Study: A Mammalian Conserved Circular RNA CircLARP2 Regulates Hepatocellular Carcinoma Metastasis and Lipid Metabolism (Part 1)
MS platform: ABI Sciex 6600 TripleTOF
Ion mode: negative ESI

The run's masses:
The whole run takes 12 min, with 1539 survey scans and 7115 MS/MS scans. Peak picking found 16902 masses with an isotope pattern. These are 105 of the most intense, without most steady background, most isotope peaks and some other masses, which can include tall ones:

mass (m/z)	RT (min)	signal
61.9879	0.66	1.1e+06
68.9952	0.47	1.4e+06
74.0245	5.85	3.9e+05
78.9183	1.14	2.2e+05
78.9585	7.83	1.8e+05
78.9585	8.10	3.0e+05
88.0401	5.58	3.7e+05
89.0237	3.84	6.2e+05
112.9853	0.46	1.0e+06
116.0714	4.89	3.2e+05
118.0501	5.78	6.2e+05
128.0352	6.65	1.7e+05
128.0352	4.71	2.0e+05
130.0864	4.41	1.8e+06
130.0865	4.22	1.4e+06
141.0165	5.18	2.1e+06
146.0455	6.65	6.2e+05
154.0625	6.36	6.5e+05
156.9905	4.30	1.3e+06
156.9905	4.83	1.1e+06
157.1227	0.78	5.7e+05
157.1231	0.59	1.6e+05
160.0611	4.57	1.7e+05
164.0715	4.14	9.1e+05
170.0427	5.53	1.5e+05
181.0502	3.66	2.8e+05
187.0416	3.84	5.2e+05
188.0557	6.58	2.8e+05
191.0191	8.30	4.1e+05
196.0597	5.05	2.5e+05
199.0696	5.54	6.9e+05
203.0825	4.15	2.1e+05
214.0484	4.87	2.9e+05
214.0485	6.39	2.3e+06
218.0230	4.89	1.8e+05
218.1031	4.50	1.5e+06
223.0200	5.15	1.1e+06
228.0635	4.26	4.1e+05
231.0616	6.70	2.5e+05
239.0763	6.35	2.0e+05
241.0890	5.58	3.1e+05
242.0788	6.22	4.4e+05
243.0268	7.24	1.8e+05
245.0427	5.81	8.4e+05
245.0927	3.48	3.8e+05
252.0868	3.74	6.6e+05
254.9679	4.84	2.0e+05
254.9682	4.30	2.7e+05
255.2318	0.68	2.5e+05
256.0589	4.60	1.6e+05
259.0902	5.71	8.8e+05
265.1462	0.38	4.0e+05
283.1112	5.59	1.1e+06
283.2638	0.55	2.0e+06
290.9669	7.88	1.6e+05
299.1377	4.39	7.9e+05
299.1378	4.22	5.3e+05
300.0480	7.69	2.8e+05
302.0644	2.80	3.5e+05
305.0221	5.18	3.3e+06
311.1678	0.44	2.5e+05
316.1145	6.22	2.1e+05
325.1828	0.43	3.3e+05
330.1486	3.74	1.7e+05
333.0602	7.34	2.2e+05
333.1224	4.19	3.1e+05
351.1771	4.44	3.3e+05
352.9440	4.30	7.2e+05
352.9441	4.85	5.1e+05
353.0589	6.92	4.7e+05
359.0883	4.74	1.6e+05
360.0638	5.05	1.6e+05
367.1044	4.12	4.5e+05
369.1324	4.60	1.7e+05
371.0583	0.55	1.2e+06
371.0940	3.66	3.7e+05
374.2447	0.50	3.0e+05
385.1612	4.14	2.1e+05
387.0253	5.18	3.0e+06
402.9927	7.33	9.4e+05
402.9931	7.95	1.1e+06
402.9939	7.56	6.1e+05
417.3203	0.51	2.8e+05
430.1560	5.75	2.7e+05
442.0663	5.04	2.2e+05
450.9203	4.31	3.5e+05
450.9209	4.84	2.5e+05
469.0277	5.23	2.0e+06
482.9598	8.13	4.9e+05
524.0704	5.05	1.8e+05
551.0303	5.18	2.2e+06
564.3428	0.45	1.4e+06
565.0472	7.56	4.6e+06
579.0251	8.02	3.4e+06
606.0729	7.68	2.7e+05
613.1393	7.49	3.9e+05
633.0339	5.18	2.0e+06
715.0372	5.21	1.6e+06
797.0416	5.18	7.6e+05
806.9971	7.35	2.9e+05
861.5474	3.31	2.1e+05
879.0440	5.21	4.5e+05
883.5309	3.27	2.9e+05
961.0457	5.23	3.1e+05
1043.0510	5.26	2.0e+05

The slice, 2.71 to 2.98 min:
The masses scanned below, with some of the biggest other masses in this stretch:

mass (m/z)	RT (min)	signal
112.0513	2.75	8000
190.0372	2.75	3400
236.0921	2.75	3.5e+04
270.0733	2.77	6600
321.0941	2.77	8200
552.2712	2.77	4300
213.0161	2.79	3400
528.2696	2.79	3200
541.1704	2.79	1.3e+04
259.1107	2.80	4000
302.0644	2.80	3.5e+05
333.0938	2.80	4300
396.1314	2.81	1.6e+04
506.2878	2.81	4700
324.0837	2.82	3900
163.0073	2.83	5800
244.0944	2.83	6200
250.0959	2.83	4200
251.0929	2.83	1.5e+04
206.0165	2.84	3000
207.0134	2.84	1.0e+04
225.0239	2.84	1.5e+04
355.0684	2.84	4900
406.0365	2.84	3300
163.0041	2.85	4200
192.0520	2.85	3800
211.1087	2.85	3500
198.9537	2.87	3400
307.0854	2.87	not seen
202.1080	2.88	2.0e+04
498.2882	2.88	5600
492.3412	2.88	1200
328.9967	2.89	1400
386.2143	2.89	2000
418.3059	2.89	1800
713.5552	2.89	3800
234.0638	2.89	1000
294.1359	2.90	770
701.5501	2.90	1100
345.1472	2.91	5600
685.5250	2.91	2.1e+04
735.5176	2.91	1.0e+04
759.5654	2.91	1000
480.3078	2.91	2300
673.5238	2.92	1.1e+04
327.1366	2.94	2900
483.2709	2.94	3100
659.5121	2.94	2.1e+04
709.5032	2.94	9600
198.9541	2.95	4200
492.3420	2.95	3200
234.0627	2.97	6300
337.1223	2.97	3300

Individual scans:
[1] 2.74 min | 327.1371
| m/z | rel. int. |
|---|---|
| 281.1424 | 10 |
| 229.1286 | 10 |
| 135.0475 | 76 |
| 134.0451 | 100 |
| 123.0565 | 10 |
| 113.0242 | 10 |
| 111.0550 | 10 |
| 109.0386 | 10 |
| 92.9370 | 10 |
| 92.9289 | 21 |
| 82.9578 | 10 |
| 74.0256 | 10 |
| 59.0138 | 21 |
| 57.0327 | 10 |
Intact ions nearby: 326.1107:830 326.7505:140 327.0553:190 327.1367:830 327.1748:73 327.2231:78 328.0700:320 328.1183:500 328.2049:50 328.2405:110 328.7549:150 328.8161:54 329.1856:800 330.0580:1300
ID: Formula candidates: C15H23N2O4S- 0.15. Fragments with one fitting formula: 113.0242 C5H5O3-, 74.0256 C2H4NO2-, 59.0138 C2H3O2-.

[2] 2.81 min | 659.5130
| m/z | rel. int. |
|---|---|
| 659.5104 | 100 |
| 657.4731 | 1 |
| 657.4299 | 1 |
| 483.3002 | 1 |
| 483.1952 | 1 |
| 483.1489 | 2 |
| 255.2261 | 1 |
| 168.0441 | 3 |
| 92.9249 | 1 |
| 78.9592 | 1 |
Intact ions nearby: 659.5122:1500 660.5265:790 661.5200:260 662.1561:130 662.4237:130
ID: C36H72N2O6P-; most likely C36H73N2O6P as [M-H]-. No structure assigned.

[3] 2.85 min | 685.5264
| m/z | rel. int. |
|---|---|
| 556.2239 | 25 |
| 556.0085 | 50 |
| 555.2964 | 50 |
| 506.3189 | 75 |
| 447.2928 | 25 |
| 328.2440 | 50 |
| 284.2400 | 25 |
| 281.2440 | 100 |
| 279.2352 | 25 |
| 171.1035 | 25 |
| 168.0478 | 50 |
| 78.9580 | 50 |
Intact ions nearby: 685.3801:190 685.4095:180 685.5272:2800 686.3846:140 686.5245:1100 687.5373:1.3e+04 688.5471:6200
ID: Best ion formula, uncertain: C38H74N2O6P-. A better scan would help confirm this.

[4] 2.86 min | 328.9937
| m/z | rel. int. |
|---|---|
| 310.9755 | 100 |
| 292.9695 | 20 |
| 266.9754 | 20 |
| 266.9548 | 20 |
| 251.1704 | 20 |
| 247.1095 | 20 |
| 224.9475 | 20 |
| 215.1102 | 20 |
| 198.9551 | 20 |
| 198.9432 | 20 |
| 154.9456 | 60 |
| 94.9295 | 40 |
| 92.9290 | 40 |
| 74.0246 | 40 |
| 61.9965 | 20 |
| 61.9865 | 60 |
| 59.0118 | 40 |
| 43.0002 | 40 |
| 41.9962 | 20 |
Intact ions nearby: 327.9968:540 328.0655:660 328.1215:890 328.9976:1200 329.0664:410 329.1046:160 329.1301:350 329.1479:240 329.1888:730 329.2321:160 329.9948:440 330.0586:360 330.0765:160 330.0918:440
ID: Reads as inorganic or metal-containing ion. (p = 0.65)

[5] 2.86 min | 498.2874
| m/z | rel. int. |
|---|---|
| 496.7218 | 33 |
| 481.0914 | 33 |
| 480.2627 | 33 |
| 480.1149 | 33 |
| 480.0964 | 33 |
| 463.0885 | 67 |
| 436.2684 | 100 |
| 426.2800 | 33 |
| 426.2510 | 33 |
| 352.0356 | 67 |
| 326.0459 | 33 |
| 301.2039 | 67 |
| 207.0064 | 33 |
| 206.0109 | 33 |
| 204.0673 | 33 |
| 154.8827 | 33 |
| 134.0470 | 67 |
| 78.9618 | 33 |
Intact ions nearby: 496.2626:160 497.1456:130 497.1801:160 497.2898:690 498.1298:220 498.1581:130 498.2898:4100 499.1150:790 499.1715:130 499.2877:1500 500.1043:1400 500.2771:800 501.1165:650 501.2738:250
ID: Best ion formula, uncertain: C26H44NO6S-. A better scan would help confirm this.

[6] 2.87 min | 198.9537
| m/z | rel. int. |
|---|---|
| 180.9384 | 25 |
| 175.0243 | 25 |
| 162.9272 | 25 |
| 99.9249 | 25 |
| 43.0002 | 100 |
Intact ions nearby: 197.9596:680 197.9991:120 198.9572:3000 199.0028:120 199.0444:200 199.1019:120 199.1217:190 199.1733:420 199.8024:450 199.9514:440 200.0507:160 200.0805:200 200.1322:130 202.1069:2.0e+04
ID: Reads as inorganic or metal-containing ion. A better scan would help confirm this. (p = 0.77)

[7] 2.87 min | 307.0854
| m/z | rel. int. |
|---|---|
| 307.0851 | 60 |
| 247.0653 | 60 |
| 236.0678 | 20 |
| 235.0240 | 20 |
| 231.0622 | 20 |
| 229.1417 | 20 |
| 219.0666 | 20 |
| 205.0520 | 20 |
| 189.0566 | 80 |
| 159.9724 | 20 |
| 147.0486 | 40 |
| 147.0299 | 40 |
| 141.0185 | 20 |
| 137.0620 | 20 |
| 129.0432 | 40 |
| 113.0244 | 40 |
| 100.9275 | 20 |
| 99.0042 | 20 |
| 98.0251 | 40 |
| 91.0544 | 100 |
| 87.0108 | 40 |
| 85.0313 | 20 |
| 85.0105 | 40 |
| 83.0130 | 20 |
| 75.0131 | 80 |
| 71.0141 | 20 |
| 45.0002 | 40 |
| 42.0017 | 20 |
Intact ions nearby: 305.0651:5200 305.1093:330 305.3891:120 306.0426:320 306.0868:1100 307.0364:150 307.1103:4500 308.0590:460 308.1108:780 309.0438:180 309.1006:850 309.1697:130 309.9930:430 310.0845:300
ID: Precursor loses C2H4O2 to 247.0653. Fragments with one fitting formula: 113.0244 C5H5O3-, 98.0251 C4H4NO2-, 71.0141 C3H3O2-.

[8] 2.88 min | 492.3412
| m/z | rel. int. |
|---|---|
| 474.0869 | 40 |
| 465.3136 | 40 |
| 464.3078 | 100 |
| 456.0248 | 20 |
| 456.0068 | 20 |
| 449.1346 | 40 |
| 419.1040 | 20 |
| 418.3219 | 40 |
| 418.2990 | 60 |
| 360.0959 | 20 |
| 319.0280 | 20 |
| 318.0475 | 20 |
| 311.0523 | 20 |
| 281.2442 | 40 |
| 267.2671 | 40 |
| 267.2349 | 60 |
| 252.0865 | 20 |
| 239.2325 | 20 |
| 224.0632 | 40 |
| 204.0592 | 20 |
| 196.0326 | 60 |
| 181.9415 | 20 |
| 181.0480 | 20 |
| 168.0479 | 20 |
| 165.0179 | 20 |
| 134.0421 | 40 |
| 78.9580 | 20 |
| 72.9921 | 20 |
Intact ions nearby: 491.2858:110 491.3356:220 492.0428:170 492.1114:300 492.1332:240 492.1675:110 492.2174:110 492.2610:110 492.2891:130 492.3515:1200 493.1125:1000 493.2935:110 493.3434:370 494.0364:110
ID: Precursor loses C2H4 to 464.3078. Fragments with one fitting formula: 72.9921 C2HO3-.

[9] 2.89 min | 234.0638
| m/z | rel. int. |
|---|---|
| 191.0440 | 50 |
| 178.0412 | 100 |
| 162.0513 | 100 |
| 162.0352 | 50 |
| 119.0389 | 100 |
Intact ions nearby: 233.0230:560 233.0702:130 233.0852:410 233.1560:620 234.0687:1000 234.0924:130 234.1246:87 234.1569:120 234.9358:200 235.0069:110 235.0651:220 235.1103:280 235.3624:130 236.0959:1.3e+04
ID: Best ion formula, uncertain: C9H8N5O3-. A better scan would help confirm this.

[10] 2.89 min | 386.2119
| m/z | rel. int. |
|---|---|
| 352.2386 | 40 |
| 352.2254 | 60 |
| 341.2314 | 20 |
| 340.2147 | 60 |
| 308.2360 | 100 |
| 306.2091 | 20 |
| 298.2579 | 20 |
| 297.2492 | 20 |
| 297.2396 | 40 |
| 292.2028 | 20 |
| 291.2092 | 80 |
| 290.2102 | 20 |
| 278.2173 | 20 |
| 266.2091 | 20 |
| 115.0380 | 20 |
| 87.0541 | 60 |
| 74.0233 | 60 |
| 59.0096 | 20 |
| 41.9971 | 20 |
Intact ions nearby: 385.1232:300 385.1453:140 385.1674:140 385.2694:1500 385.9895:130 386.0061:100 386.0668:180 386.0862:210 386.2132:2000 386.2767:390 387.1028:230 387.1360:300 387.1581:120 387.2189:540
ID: Best ion formula, uncertain: C18H32N3O4S-. A better scan would help confirm this.

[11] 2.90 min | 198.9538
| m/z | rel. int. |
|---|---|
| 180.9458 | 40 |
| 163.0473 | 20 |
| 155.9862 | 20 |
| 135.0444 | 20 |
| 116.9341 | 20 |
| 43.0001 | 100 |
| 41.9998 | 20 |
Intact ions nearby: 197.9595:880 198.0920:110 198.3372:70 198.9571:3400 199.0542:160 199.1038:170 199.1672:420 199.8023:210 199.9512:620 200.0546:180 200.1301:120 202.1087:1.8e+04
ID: Reads as inorganic or metal-containing ion. A better scan would help confirm this. (p = 0.76)

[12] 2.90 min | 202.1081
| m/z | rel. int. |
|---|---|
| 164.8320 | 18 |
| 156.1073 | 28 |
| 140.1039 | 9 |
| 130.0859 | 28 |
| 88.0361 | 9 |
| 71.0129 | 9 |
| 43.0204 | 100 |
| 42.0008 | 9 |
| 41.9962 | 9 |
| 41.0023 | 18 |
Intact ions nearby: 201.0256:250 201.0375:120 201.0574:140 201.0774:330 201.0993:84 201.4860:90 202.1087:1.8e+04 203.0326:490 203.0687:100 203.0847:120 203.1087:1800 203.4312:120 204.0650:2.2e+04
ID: The ion is C9H16NO4-. A better scan would help confirm this.

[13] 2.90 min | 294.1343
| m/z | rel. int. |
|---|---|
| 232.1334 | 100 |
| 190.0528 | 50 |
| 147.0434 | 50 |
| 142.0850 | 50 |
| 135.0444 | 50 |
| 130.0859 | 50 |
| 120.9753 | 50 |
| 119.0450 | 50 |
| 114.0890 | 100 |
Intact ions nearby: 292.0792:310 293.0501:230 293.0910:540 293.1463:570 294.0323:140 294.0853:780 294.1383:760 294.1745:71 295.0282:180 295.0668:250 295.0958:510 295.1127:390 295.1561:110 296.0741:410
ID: Best ion formula, uncertain: C15H20NO5-.

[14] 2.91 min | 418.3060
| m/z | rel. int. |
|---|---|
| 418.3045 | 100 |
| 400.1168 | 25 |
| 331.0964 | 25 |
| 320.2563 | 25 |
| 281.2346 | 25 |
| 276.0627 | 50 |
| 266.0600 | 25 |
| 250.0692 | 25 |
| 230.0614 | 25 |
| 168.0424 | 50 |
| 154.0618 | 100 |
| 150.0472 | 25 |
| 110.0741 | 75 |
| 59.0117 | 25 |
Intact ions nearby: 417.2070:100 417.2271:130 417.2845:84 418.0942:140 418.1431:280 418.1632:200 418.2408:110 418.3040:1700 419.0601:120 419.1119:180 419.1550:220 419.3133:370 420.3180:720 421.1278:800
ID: Formula candidates: C24H40N3O3- 0.11.

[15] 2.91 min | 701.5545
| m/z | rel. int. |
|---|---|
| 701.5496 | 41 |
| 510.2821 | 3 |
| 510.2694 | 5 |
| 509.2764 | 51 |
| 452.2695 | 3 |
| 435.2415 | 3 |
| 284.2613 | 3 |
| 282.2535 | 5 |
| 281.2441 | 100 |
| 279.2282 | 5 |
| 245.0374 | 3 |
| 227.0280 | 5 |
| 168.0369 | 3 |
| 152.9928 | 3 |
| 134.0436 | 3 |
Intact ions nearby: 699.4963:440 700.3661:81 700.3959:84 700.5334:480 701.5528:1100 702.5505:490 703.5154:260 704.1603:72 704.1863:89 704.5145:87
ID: Best ion formula, uncertain: C39H78N2O6P-. A better scan would help confirm this. Much of the strong signal is not assigned to this ion.

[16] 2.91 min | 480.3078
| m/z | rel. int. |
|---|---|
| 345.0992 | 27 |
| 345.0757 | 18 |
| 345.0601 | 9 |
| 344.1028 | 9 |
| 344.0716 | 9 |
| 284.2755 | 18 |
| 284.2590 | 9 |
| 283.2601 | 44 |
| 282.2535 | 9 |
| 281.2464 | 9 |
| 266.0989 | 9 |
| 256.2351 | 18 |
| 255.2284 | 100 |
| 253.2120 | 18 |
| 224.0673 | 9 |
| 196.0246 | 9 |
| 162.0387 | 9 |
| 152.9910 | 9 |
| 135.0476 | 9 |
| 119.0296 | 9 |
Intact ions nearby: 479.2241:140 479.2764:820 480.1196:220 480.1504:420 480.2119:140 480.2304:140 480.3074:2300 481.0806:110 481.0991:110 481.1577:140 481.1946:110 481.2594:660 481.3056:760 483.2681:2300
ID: C23H47NO7P-; most likely C23H48NO7P as [M-H]-. No structure assigned. Much of the strong signal is not assigned to this ion.

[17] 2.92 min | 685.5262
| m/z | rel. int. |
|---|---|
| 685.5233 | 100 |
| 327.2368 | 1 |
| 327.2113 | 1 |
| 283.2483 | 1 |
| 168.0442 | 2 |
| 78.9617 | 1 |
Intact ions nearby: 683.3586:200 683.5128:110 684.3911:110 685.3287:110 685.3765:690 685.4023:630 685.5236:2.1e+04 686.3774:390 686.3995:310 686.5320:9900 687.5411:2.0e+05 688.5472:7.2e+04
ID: Likely the lipid SM 33:2;O2 (C38H75N2O6P, [M-H]-). (p = 0.86)

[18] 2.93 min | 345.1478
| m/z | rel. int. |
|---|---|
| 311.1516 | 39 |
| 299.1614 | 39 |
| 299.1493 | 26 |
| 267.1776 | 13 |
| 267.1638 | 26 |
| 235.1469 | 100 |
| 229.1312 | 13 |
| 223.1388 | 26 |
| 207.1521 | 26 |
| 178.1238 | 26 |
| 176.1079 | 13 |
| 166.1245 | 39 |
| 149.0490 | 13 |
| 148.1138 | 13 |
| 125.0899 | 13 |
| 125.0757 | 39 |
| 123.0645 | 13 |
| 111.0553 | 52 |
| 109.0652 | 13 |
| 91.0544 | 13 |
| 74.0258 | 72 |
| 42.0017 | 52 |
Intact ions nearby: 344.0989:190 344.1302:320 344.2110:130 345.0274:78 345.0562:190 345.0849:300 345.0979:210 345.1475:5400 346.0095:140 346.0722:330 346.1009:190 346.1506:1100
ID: Fragments with one fitting formula: 148.1138 C10H14N-, 74.0258 C2H4NO2-.

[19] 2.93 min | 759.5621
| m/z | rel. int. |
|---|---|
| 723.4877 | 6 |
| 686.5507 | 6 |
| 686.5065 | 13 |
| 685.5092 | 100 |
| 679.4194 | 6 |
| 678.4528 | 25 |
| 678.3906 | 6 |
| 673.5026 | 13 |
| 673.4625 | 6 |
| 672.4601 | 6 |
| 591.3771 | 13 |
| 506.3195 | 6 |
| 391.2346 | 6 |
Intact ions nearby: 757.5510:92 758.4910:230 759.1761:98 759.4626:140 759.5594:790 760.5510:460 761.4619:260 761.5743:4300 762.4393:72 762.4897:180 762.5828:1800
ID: Best ion formula, uncertain: C41H80N2O8P-. A better scan would help confirm this.

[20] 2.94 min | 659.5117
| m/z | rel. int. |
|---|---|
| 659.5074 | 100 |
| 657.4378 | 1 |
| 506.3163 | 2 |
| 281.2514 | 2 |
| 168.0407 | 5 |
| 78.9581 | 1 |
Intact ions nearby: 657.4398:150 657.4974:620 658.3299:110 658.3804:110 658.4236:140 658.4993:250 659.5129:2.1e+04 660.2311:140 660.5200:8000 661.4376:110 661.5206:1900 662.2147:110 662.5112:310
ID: Best ion formula, uncertain: C36H72N2O6P-.

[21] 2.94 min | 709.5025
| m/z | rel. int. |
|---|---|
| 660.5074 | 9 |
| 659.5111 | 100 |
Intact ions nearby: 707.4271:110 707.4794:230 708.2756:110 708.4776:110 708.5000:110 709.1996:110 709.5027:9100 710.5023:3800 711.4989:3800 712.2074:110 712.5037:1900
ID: Best ion formula, uncertain: C37H75ClN2O6P-. Another ion of the same compound would help confirm this. (p = 0.73)

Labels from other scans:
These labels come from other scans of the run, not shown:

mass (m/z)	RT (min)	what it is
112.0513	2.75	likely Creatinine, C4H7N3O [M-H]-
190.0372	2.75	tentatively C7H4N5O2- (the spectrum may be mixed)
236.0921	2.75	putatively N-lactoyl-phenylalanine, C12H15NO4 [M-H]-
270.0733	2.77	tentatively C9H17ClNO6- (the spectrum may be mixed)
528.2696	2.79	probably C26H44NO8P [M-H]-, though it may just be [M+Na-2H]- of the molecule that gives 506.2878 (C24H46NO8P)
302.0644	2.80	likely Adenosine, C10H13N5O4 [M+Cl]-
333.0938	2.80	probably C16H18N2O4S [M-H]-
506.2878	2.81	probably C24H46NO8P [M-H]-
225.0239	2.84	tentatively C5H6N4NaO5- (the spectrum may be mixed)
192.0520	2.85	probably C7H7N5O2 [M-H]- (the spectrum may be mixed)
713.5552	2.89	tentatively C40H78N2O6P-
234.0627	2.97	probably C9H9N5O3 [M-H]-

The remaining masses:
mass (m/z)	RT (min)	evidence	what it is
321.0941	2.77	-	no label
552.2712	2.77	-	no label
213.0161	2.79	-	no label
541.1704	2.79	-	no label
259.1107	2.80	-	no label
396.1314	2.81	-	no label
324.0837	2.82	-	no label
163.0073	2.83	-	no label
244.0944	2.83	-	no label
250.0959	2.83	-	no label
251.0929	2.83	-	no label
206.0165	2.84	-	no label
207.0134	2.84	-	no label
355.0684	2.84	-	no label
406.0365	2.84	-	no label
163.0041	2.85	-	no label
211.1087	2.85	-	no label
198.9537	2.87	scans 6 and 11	probably an inorganic or metal-containing ion
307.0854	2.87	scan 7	no label
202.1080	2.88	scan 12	probably C9H16NO4-
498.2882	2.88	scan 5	tentatively C26H44NO6S-
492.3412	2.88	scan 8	no label
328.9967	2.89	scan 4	probably an inorganic or metal-containing ion
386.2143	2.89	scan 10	tentatively C18H32N3O4S-
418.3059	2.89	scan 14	no label
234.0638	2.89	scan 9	tentatively C9H8N5O3-
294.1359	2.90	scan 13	tentatively C15H20NO5-
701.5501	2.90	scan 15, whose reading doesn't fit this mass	no label
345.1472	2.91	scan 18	no label
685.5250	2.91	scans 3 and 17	likely SM 33:2;O2, C38H75N2O6P [M-H]-
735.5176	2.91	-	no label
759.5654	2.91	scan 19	tentatively C41H80N2O8P-
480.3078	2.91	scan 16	probably C23H48NO7P [M-H]- (the spectrum may be mixed)
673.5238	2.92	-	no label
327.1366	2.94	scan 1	no label
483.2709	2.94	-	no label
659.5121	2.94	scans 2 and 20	probably C36H73N2O6P [M-H]-
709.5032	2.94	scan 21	tentatively C37H75ClN2O6P-
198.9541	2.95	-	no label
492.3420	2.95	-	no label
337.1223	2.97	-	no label